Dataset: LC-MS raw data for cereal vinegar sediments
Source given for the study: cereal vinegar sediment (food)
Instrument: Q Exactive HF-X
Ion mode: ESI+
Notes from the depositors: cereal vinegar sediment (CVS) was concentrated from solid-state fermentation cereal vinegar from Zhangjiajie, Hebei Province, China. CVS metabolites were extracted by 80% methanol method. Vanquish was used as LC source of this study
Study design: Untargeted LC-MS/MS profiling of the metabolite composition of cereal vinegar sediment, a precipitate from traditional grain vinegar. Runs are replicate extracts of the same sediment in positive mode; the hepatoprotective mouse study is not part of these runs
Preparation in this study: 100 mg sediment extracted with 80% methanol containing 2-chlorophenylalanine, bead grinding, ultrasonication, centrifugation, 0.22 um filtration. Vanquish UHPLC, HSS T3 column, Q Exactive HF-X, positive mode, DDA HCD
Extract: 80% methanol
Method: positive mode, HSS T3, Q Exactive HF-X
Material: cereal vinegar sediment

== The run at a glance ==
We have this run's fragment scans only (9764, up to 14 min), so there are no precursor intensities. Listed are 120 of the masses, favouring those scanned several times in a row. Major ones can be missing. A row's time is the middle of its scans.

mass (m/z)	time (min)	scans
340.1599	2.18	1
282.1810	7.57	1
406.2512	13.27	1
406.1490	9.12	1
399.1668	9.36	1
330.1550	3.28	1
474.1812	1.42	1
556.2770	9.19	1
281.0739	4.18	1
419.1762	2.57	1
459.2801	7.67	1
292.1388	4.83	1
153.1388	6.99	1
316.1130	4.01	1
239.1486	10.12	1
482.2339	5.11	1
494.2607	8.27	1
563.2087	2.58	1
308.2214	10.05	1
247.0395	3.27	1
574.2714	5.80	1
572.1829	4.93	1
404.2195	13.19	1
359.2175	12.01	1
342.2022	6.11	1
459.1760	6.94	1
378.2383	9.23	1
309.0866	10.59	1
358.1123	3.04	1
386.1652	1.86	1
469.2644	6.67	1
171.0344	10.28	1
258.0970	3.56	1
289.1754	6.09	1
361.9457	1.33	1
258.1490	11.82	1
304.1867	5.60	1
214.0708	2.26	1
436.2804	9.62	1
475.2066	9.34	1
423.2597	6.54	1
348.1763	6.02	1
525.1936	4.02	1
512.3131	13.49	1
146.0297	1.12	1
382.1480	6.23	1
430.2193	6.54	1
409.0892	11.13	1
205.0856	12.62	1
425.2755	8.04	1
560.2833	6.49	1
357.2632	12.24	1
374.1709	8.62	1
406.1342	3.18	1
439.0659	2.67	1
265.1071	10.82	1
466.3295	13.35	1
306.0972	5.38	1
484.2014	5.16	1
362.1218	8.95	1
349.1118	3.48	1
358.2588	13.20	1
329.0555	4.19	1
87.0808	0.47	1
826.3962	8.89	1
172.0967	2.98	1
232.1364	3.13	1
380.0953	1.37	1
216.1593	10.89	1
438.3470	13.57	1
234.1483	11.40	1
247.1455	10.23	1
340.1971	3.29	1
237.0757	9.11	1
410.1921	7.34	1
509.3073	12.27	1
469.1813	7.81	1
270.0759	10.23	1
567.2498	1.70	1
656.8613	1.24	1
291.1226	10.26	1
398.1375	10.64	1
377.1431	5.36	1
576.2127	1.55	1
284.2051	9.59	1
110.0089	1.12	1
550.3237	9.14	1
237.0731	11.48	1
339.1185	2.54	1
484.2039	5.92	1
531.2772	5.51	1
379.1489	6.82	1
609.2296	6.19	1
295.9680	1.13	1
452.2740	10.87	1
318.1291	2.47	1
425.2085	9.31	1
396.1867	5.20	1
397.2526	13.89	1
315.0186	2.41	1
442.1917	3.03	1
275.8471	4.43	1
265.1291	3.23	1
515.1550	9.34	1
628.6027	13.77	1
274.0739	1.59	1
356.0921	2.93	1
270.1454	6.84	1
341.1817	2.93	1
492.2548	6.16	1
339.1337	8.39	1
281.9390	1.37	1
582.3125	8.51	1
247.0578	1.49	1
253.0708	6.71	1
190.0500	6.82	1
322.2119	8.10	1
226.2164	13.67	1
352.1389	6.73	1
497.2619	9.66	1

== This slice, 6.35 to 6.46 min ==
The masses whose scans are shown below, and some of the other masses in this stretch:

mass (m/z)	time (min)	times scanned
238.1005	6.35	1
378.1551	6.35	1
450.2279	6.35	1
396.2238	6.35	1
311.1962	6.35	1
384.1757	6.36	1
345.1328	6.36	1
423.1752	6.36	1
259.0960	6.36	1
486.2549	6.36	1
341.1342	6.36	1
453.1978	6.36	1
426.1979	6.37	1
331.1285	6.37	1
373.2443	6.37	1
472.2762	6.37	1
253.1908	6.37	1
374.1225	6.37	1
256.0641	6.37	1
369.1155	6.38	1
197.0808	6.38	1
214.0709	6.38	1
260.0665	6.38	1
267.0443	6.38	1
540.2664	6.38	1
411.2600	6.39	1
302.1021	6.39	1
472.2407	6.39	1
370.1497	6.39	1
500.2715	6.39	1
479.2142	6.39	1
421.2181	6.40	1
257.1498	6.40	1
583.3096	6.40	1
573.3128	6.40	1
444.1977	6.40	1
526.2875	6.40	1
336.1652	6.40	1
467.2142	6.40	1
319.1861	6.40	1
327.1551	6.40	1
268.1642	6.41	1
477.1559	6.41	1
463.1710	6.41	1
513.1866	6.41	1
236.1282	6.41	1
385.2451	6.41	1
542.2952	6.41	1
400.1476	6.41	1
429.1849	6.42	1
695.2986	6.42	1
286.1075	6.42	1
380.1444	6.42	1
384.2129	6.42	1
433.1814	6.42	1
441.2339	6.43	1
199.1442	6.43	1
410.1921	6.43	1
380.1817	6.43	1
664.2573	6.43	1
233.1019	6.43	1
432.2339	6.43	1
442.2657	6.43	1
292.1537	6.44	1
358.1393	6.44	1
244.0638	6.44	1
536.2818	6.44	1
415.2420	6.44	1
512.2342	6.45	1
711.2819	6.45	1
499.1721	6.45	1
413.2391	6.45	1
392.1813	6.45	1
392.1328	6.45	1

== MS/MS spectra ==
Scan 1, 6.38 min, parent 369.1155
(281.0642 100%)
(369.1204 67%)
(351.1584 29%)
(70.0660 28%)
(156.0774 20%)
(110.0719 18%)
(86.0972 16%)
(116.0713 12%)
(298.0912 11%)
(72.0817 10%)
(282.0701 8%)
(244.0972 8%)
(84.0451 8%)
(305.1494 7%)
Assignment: Fragments with one fitting formula: 156.0774 C6H10N3O2+, 116.0713 C5H10NO2+, 110.0719 C5H8N3+, 86.0972 C5H12N+, 84.0451 C4H6NO+, 72.0817 C4H10N+, 70.0660 C4H8N+. Possible markers: 110.0719 (histidine immonium), 86.0972 (leucine or isoleucine immonium), 70.0660 (proline immonium). Candidate ion formulas, none certain: C13H17N6O7+, score 0.13.

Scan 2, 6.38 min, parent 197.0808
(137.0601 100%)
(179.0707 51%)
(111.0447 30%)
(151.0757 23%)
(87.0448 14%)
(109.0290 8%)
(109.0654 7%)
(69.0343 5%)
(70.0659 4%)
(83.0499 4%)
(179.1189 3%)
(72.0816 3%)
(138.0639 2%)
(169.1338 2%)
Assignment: Likely formula C10H12O4 ([M+H]+, ion C10H13O4+). Confidence 0.94.
Annotated peaks:
69.0343: C4H5O+
87.0448: C4H7O2+
109.0290: C6H5O2+ (loss of C4H8O2)
109.0654: C7H9O+ (loss of C3H4O3)
111.0447: C6H7O2+ (loss of C4H6O2)
137.0601: C8H9O2+ (loss of C2H4O2)
151.0757: C9H11O2+ (loss of CH2O2)
179.0707: C10H11O3+ (loss of H2O)

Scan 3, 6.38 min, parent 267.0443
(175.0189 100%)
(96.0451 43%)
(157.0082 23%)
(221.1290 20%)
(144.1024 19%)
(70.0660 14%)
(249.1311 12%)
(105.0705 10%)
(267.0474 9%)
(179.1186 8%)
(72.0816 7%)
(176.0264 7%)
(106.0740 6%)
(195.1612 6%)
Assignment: Fragments with one fitting formula: 105.0705 C8H9+, 96.0451 C5H6NO+, 70.0660 C4H8N+.

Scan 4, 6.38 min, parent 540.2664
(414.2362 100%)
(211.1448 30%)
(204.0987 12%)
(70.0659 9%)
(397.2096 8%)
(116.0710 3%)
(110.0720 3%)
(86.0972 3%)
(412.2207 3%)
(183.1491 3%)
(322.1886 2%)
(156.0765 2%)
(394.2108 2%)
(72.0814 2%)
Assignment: Fragments with one fitting formula: 70.0659 C4H8N+.

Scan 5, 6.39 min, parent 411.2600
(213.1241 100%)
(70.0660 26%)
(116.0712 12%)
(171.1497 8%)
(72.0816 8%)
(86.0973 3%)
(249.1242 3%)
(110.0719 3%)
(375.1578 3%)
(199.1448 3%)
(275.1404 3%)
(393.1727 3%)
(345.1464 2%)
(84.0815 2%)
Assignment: [M+H]+ of C20H34N4O5; probably CC(C)C(N)C(=O)NC(C(=O)N1CCCC1C(=O)N1CCCC1C(=O)O)C(C)C or a near isomer. Confidence 0.74. Class: Polypeptides.
Annotated peaks:
70.0660: C4H8N+
72.0816: C4H10N+
116.0712: C5H10NO2+
171.1497: C9H19N2O+
213.1241: C10H17N2O3+

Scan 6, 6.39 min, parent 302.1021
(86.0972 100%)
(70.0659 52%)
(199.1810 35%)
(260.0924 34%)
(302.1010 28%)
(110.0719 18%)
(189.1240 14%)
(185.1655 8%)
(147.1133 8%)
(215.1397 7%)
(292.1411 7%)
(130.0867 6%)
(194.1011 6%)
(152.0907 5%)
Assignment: Ion formula probably C16H16NO5+. A better scan would help confirm this.

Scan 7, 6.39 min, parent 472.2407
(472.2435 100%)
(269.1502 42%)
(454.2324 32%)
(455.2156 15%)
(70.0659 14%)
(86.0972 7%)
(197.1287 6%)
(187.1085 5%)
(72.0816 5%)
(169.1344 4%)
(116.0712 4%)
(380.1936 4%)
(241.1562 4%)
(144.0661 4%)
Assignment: Mass differences fit NH3 to 455.2156, H2O to 454.2324. Candidate ion formulas, none certain: C20H34N5O8+, score 0.50. If right, neutral C20H33N5O8, [M+H]+. If C20H34N5O8+: assigned product ions: 455.2156 C20H31N4O8+, 454.2324 C20H32N5O7+, 380.1936 C17H26N5O5+, 269.1502 C13H21N2O4+, 241.1562 C12H21N2O3+, 197.1287 C10H17N2O2+, 187.1085 C8H15N2O3+, 169.1344 C9H17N2O+, 144.0661 C6H10NO3+, 116.0712 C5H10NO2+, 86.0972 C5H12N+, 72.0816 C4H10N+, 70.0659 C4H8N+.

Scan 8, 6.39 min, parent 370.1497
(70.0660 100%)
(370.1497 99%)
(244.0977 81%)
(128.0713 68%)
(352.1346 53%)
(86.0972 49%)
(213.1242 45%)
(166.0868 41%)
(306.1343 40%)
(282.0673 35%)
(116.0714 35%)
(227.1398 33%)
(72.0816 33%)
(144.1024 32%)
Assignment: Likely formula C17H23NO8 ([M+H]+, ion C17H24NO8+). Confidence 0.86.
Annotated peaks:
70.0660: C4H8N+
72.0816: C4H10N+
86.0972: C5H12N+
116.0714: C5H10NO2+
128.0713: C6H10NO2+
144.1024: C7H14NO2+
166.0868: C9H12NO2+
244.0977: C14H14NO3+
306.1343: C16H20NO5+ (loss of CH2O2 + H2O)
370.1497: C17H24NO8+ precursor

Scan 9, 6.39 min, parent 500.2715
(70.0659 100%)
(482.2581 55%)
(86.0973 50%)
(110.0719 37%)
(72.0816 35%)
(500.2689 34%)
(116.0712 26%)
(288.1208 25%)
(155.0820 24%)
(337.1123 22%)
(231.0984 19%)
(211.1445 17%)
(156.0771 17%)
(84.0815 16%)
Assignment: Ion formula probably C22H38N5O8+. The call may need more than this one scan. Confidence 0.63.
Annotated peaks:
70.0659: C4H8N+
72.0816: C4H10N+
84.0815: C5H10N+
86.0973: C5H12N+
110.0719: C5H8N3+
116.0712: C5H10NO2+
155.0820: C7H11N2O2+
156.0771: C6H10N3O2+
211.1445: C11H19N2O2+
231.0984: C9H15N2O5+
288.1208: C11H18N3O6+
500.2689: C22H38N5O8+ precursor

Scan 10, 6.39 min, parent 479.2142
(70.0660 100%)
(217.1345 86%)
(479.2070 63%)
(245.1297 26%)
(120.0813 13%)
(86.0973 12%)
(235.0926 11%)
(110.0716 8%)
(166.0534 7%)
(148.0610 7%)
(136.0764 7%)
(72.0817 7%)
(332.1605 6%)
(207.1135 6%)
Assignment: Fragments with one fitting formula: 148.0610 C5H10NO4+, 136.0764 C8H10NO+, 120.0813 C8H10N+, 110.0716 C5H8N3+, 86.0973 C5H12N+, 70.0660 C4H8N+. Possible markers: 70.0660 (proline immonium).

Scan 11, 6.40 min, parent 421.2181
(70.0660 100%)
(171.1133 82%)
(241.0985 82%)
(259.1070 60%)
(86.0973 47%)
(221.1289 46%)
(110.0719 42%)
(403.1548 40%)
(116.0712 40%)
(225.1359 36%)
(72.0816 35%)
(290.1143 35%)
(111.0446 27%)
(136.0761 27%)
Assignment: Fragments with one fitting formula: 171.1133 C8H15N2O2+, 136.0761 C8H10NO+, 116.0712 C5H10NO2+, 111.0446 C6H7O2+, 110.0719 C5H8N3+, 86.0973 C5H12N+, 72.0816 C4H10N+, 70.0660 C4H8N+. Possible markers: 136.0761 (tyrosine immonium), 110.0719 (histidine immonium), 86.0973 (leucine or isoleucine immonium).

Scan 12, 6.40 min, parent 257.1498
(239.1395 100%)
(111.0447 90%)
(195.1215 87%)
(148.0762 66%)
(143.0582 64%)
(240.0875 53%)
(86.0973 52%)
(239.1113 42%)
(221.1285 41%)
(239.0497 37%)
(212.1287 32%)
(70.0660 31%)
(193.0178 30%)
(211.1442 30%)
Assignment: Likely formula C12H20N2O4 ([M+H]+, ion C12H21N2O4+). Confidence 0.84.
Annotated peaks:
70.0660: C4H8N+
86.0973: C5H12N+
111.0447: C6H7O2+
148.0762: C9H10NO+
211.1442: C11H19N2O2+ (loss of CH2O2)
212.1287: C11H18NO3+ (loss of CH3NO)
221.1285: C12H17N2O2+ (loss of 2 H2O)
239.1395: C12H19N2O3+ (loss of H2O)

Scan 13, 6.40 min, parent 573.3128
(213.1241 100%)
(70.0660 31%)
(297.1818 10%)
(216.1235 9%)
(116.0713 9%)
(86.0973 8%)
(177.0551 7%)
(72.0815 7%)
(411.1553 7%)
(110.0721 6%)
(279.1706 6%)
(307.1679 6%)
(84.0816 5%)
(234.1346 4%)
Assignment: Fragments with one fitting formula: 116.0713 C5H10NO2+, 110.0721 C5H8N3+, 86.0973 C5H12N+, 72.0815 C4H10N+, 70.0660 C4H8N+. Possible markers: 70.0660 (proline immonium). Candidate ion formulas, none certain: C26H45N4O10+, score 0.21.

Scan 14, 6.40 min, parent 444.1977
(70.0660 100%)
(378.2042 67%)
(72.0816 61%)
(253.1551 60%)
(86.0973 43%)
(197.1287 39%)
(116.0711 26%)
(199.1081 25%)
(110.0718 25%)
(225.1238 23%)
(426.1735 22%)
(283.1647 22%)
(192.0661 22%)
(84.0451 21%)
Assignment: Fragments with one fitting formula: 116.0711 C5H10NO2+, 110.0718 C5H8N3+, 86.0973 C5H12N+, 84.0451 C4H6NO+, 72.0816 C4H10N+, 70.0660 C4H8N+. Possible markers: 110.0718 (histidine immonium), 86.0973 (leucine or isoleucine immonium), 84.0451 (glutamate or glutamine fragment). Candidate ion formulas, none certain: C19H30N3O9+, score 0.31.

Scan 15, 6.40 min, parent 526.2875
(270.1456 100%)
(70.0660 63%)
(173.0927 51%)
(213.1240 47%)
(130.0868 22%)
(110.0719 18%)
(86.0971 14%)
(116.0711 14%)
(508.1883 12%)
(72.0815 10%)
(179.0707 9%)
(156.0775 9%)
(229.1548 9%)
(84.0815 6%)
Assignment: Likely formula C12H18N2O4 ([2M+NH4]+, ion C24H40N5O8+). Another ion of the same compound would help confirm this. Confidence 0.77.
Annotated peaks:
70.0660: C4H8N+
72.0815: C4H10N+
84.0815: C5H10N+
86.0971: C5H12N+
110.0719: C5H8N3+
116.0711: C5H10NO2+
130.0868: C6H12NO2+
156.0775: C6H10N3O2+
173.0927: C7H13N2O3+
179.0707: C10H11O3+
213.1240: C10H17N2O3+
229.1548: C11H21N2O3+
270.1456: C12H20N3O4+

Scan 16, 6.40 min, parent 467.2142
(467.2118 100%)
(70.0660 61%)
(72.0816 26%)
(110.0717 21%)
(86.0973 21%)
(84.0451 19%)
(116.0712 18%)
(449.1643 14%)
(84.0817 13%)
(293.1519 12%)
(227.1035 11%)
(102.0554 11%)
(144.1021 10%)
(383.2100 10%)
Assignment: Fragments with one fitting formula: 144.1021 C7H14NO2+, 116.0712 C5H10NO2+, 110.0717 C5H8N3+, 102.0554 C4H8NO2+, 86.0973 C5H12N+, 84.0817 C5H10N+, 84.0451 C4H6NO+, 72.0816 C4H10N+, 70.0660 C4H8N+. Possible markers: 110.0717 (histidine immonium), 86.0973 (leucine or isoleucine immonium), 84.0817 (lysine or pipecolate immonium). Candidate ion formulas, none certain: C22H27N8O4+, score 0.18.

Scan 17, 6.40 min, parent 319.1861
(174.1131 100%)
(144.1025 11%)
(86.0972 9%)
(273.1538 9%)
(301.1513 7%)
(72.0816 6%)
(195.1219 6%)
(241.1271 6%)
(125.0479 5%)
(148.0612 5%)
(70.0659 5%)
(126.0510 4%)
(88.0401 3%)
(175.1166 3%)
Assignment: Ion formula probably C14H27N2O6+. Confidence 0.68.
Annotated peaks:
70.0659: C4H8N+
72.0816: C4H10N+
86.0972: C5H12N+
144.1025: C7H14NO2+
148.0612: C5H10NO4+
174.1131: C8H16NO3+

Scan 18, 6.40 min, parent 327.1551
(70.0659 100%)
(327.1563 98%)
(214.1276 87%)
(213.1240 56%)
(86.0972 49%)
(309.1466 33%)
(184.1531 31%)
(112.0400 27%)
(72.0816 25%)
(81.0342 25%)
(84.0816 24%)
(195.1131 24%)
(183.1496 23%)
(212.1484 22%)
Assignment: Ion formula probably C15H23N2O6+. Confidence 0.52.
Annotated peaks:
70.0659: C4H8N+
72.0816: C4H10N+
81.0342: C5H5O+
84.0816: C5H10N+
86.0972: C5H12N+
112.0400: C5H6NO2+
183.1496: C10H19N2O+
195.1131: C10H15N2O2+
213.1240: C10H17N2O3+
309.1466: C15H21N2O5+ (loss of H2O)
327.1563: C15H23N2O6+ precursor

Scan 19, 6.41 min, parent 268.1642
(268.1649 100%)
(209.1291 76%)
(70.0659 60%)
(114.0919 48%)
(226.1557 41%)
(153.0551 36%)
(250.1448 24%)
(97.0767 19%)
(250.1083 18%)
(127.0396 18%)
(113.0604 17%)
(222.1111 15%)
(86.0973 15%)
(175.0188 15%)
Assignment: Mass differences fit C2H2O to 226.1557. Fragments with one fitting formula: 153.0551 C8H9O3+, 127.0396 C6H7O3+, 114.0919 C6H12NO+, 113.0604 C6H9O2+, 97.0767 C5H9N2+, 86.0973 C5H12N+, 70.0659 C4H8N+. Possible markers: 86.0973 (leucine or isoleucine immonium), 70.0659 (proline immonium).

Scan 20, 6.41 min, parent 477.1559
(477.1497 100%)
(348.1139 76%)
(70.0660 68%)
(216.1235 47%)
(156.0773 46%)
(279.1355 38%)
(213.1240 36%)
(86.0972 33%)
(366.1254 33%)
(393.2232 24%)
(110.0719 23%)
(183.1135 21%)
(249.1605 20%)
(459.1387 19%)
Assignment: Fragments with one fitting formula: 156.0773 C6H10N3O2+, 110.0719 C5H8N3+, 86.0972 C5H12N+, 70.0660 C4H8N+. Possible markers: 110.0719 (histidine immonium), 86.0972 (leucine or isoleucine immonium), 70.0660 (proline immonium).

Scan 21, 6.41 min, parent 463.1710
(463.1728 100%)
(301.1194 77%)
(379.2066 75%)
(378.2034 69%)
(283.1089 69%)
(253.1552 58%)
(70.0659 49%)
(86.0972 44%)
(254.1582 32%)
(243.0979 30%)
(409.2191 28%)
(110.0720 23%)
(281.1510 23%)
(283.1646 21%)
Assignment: Mass differences fit C6H10O5 to 301.1194, C6H12O6 to 283.1089. Fragments with one fitting formula: 110.0720 C5H8N3+, 86.0972 C5H12N+, 70.0659 C4H8N+. Possible markers: 110.0720 (histidine immonium), 86.0972 (leucine or isoleucine immonium), 70.0659 (proline immonium).

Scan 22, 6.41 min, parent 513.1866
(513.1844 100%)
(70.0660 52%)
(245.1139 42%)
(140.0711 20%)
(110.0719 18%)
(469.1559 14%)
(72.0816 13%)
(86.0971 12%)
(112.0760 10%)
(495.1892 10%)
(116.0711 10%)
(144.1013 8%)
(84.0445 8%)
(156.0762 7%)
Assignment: Fragments with one fitting formula: 140.0711 C7H10NO2+, 116.0711 C5H10NO2+, 112.0760 C6H10NO+, 110.0719 C5H8N3+, 86.0971 C5H12N+, 84.0445 C4H6NO+, 72.0816 C4H10N+, 70.0660 C4H8N+. Possible markers: 110.0719 (histidine immonium), 86.0971 (leucine or isoleucine immonium), 70.0660 (proline immonium).

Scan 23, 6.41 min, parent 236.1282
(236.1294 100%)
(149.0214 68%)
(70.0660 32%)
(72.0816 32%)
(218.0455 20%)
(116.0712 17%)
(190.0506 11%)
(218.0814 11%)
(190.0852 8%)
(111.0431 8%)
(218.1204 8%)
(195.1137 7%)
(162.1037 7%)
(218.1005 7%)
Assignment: Ion formula probably C13H18NO3+.

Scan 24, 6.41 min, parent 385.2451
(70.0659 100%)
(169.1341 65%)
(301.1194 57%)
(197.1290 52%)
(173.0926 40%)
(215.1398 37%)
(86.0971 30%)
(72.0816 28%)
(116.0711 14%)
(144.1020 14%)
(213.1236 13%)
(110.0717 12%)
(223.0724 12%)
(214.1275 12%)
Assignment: Fragments with one fitting formula: 173.0926 C7H13N2O3+, 169.1341 C9H17N2O+, 116.0711 C5H10NO2+, 110.0717 C5H8N3+, 86.0971 C5H12N+, 72.0816 C4H10N+, 70.0659 C4H8N+. Possible markers: 86.0971 (leucine or isoleucine immonium), 70.0659 (proline immonium).

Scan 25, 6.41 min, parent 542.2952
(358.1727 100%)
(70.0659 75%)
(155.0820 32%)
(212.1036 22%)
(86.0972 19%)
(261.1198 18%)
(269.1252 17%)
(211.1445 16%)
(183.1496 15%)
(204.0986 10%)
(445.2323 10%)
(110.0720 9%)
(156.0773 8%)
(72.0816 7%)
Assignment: Fragments with one fitting formula: 156.0773 C6H10N3O2+, 155.0820 C7H11N2O2+, 110.0720 C5H8N3+, 86.0972 C5H12N+, 72.0816 C4H10N+, 70.0659 C4H8N+. Possible markers: 86.0972 (leucine or isoleucine immonium), 70.0659 (proline immonium).

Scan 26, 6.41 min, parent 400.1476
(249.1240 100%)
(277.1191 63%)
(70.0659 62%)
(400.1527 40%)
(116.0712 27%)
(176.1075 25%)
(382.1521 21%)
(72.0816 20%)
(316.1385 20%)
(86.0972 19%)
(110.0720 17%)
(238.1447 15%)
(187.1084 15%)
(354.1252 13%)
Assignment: Fragments with one fitting formula: 116.0712 C5H10NO2+, 110.0720 C5H8N3+, 86.0972 C5H12N+, 72.0816 C4H10N+, 70.0659 C4H8N+. Possible markers: 110.0720 (histidine immonium), 86.0972 (leucine or isoleucine immonium), 70.0659 (proline immonium).

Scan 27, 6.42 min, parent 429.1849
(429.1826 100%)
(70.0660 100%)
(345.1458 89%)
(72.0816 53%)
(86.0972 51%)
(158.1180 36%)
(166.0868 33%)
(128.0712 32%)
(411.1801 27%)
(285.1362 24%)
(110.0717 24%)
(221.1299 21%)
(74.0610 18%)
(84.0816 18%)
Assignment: Fragments with one fitting formula: 158.1180 C8H16NO2+, 128.0712 C6H10NO2+, 110.0717 C5H8N3+, 86.0972 C5H12N+, 84.0816 C5H10N+, 72.0816 C4H10N+, 70.0660 C4H8N+. Possible markers: 110.0717 (histidine immonium), 86.0972 (leucine or isoleucine immonium), 84.0816 (lysine or pipecolate immonium).

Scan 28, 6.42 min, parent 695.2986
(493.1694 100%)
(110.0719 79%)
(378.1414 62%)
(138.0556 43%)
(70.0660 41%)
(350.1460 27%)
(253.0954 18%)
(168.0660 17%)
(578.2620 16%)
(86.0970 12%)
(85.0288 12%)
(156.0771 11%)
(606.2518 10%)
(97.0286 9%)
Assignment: Fragments with one fitting formula: 168.0660 C8H10NO3+, 156.0771 C6H10N3O2+, 138.0556 C7H8NO2+, 110.0719 C5H8N3+, 97.0286 C5H5O2+, 86.0970 C5H12N+, 85.0288 C4H5O2+, 70.0660 C4H8N+. Possible markers: 110.0719 (histidine immonium), 70.0660 (proline immonium). Candidate ion formulas, none certain: C28H47N4O16+, score 0.18.

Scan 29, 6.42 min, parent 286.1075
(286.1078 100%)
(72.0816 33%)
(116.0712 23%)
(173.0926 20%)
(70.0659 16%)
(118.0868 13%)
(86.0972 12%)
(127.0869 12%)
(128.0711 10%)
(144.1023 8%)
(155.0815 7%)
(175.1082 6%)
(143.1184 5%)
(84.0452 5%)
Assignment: Fragments with one fitting formula: 144.1023 C7H14NO2+, 143.1184 C7H15N2O+, 128.0711 C6H10NO2+, 127.0869 C6H11N2O+, 118.0868 C5H12NO2+, 116.0712 C5H10NO2+, 86.0972 C5H12N+, 84.0452 C4H6NO+, 72.0816 C4H10N+, 70.0659 C4H8N+. Possible markers: 86.0972 (leucine or isoleucine immonium), 70.0659 (proline immonium).

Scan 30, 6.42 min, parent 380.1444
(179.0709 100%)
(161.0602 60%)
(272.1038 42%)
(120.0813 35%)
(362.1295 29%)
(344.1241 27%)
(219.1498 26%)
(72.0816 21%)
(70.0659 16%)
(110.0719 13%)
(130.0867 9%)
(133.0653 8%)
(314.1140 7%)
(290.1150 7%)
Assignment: Ion formula probably C17H22N3O7+. Confidence 0.51.
Annotated peaks:
70.0659: C4H8N+
72.0816: C4H10N+
110.0719: C5H8N3+
120.0813: C8H10N+
130.0867: C6H12NO2+
133.0653: C9H9O+
161.0602: C10H9O2+
179.0709: C10H11O3+
219.1498: C13H19N2O+
272.1038: C14H14N3O3+
290.1150: C14H16N3O4+ (loss of C3H6O3)
314.1140: C16H16N3O4+

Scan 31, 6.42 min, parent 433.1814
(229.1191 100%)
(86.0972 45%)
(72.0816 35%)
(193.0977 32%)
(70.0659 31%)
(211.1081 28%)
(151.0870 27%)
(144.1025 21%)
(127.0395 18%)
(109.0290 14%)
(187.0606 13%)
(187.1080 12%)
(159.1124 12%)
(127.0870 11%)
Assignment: Candidate ion formulas, none certain: C18H29N2O10+, score 0.72. If C18H29N2O10+: fragment formulas: 229.1191 C10H17N2O4+, 211.1081 C10H15N2O3+, 193.0977 C10H13N2O2+, 187.1080 C8H15N2O3+, 187.0606 C8H11O5+, 151.0870 C8H11N2O+, 144.1025 C7H14NO2+, 127.0870 C6H11N2O+, 127.0395 C6H7O3+, 109.0290 C6H5O2+, 86.0972 C5H12N+, 72.0816 C4H10N+, 70.0659 C4H8N+.

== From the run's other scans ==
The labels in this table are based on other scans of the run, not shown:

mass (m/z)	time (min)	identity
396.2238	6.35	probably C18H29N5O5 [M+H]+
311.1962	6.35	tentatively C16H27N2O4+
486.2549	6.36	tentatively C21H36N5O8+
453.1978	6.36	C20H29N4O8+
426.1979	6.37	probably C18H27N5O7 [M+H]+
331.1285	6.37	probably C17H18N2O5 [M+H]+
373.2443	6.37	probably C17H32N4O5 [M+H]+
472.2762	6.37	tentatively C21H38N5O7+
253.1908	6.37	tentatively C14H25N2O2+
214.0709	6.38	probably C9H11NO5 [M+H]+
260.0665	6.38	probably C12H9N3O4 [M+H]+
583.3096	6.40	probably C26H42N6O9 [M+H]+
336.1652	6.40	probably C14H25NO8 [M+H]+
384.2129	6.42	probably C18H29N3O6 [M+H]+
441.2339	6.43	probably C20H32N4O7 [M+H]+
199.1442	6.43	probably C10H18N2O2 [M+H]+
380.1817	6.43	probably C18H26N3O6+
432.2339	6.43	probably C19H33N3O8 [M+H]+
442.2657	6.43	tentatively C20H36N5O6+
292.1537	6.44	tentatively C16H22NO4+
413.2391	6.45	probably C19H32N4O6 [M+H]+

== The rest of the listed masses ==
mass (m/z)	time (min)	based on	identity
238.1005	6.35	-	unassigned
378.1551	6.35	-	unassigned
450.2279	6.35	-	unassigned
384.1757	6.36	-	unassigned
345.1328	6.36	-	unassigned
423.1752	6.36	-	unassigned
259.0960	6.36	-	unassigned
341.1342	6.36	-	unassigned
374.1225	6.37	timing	probably [M+K]+ of the molecule that gives 336.1652 (C14H25NO8)
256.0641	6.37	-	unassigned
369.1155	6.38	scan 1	unassigned
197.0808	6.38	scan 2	probably C10H12O4 [M+H]+
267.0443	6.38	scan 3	unassigned
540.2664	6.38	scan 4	unassigned
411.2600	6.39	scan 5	likely CC(C)C(N)C(=O)NC(C(=O)N1CCCC1C(=O)N1CCCC1C(=O)O)C(C)C or an isomer, C20H34N4O5 [M+H]+
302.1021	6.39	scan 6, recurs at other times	tentatively C16H16NO5+ (perhaps background, or a peak's tail)
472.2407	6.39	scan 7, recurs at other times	unassigned (perhaps background, or a peak's tail)
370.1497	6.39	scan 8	probably C17H23NO8 [M+H]+
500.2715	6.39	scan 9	tentatively C22H38N5O8+
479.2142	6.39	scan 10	unassigned
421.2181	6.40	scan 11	unassigned
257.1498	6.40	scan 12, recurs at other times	probably C12H20N2O4 [M+H]+ (perhaps background, or a peak's tail)
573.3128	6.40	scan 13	unassigned
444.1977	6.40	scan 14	unassigned
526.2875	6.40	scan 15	probably C12H18N2O4 [2M+NH4]+
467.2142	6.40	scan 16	unassigned
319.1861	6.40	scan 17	tentatively C14H27N2O6+
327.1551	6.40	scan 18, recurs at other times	tentatively C15H23N2O6+ (perhaps background, or a peak's tail)
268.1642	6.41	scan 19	unassigned
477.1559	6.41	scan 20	unassigned
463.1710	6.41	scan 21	unassigned
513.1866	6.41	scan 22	unassigned
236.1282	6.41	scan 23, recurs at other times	tentatively C13H18NO3+ (perhaps background, or a peak's tail)
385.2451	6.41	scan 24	unassigned
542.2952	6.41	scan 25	unassigned
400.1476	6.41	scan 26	unassigned
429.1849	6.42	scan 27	unassigned
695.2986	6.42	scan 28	unassigned
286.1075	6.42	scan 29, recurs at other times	unassigned (perhaps background, or a peak's tail)
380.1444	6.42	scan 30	tentatively C17H22N3O7+
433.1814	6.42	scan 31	unassigned
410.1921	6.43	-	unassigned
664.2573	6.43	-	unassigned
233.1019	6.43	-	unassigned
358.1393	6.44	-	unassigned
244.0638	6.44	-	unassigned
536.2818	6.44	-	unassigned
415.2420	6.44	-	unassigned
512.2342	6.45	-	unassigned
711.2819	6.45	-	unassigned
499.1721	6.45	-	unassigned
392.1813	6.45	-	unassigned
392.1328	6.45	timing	probably [M+Na]+ of the molecule that gives 370.1497 (C17H23NO8)

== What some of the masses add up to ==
- At 6.39 min, 2 masses probably come from one molecule, C17H23NO8: 370.1497 [M+H]+ and 392.1328 [M+Na]+.
- At 6.40 min, 2 masses probably come from one molecule, C14H25NO8: 336.1652 [M+H]+ and 374.1225 [M+K]+.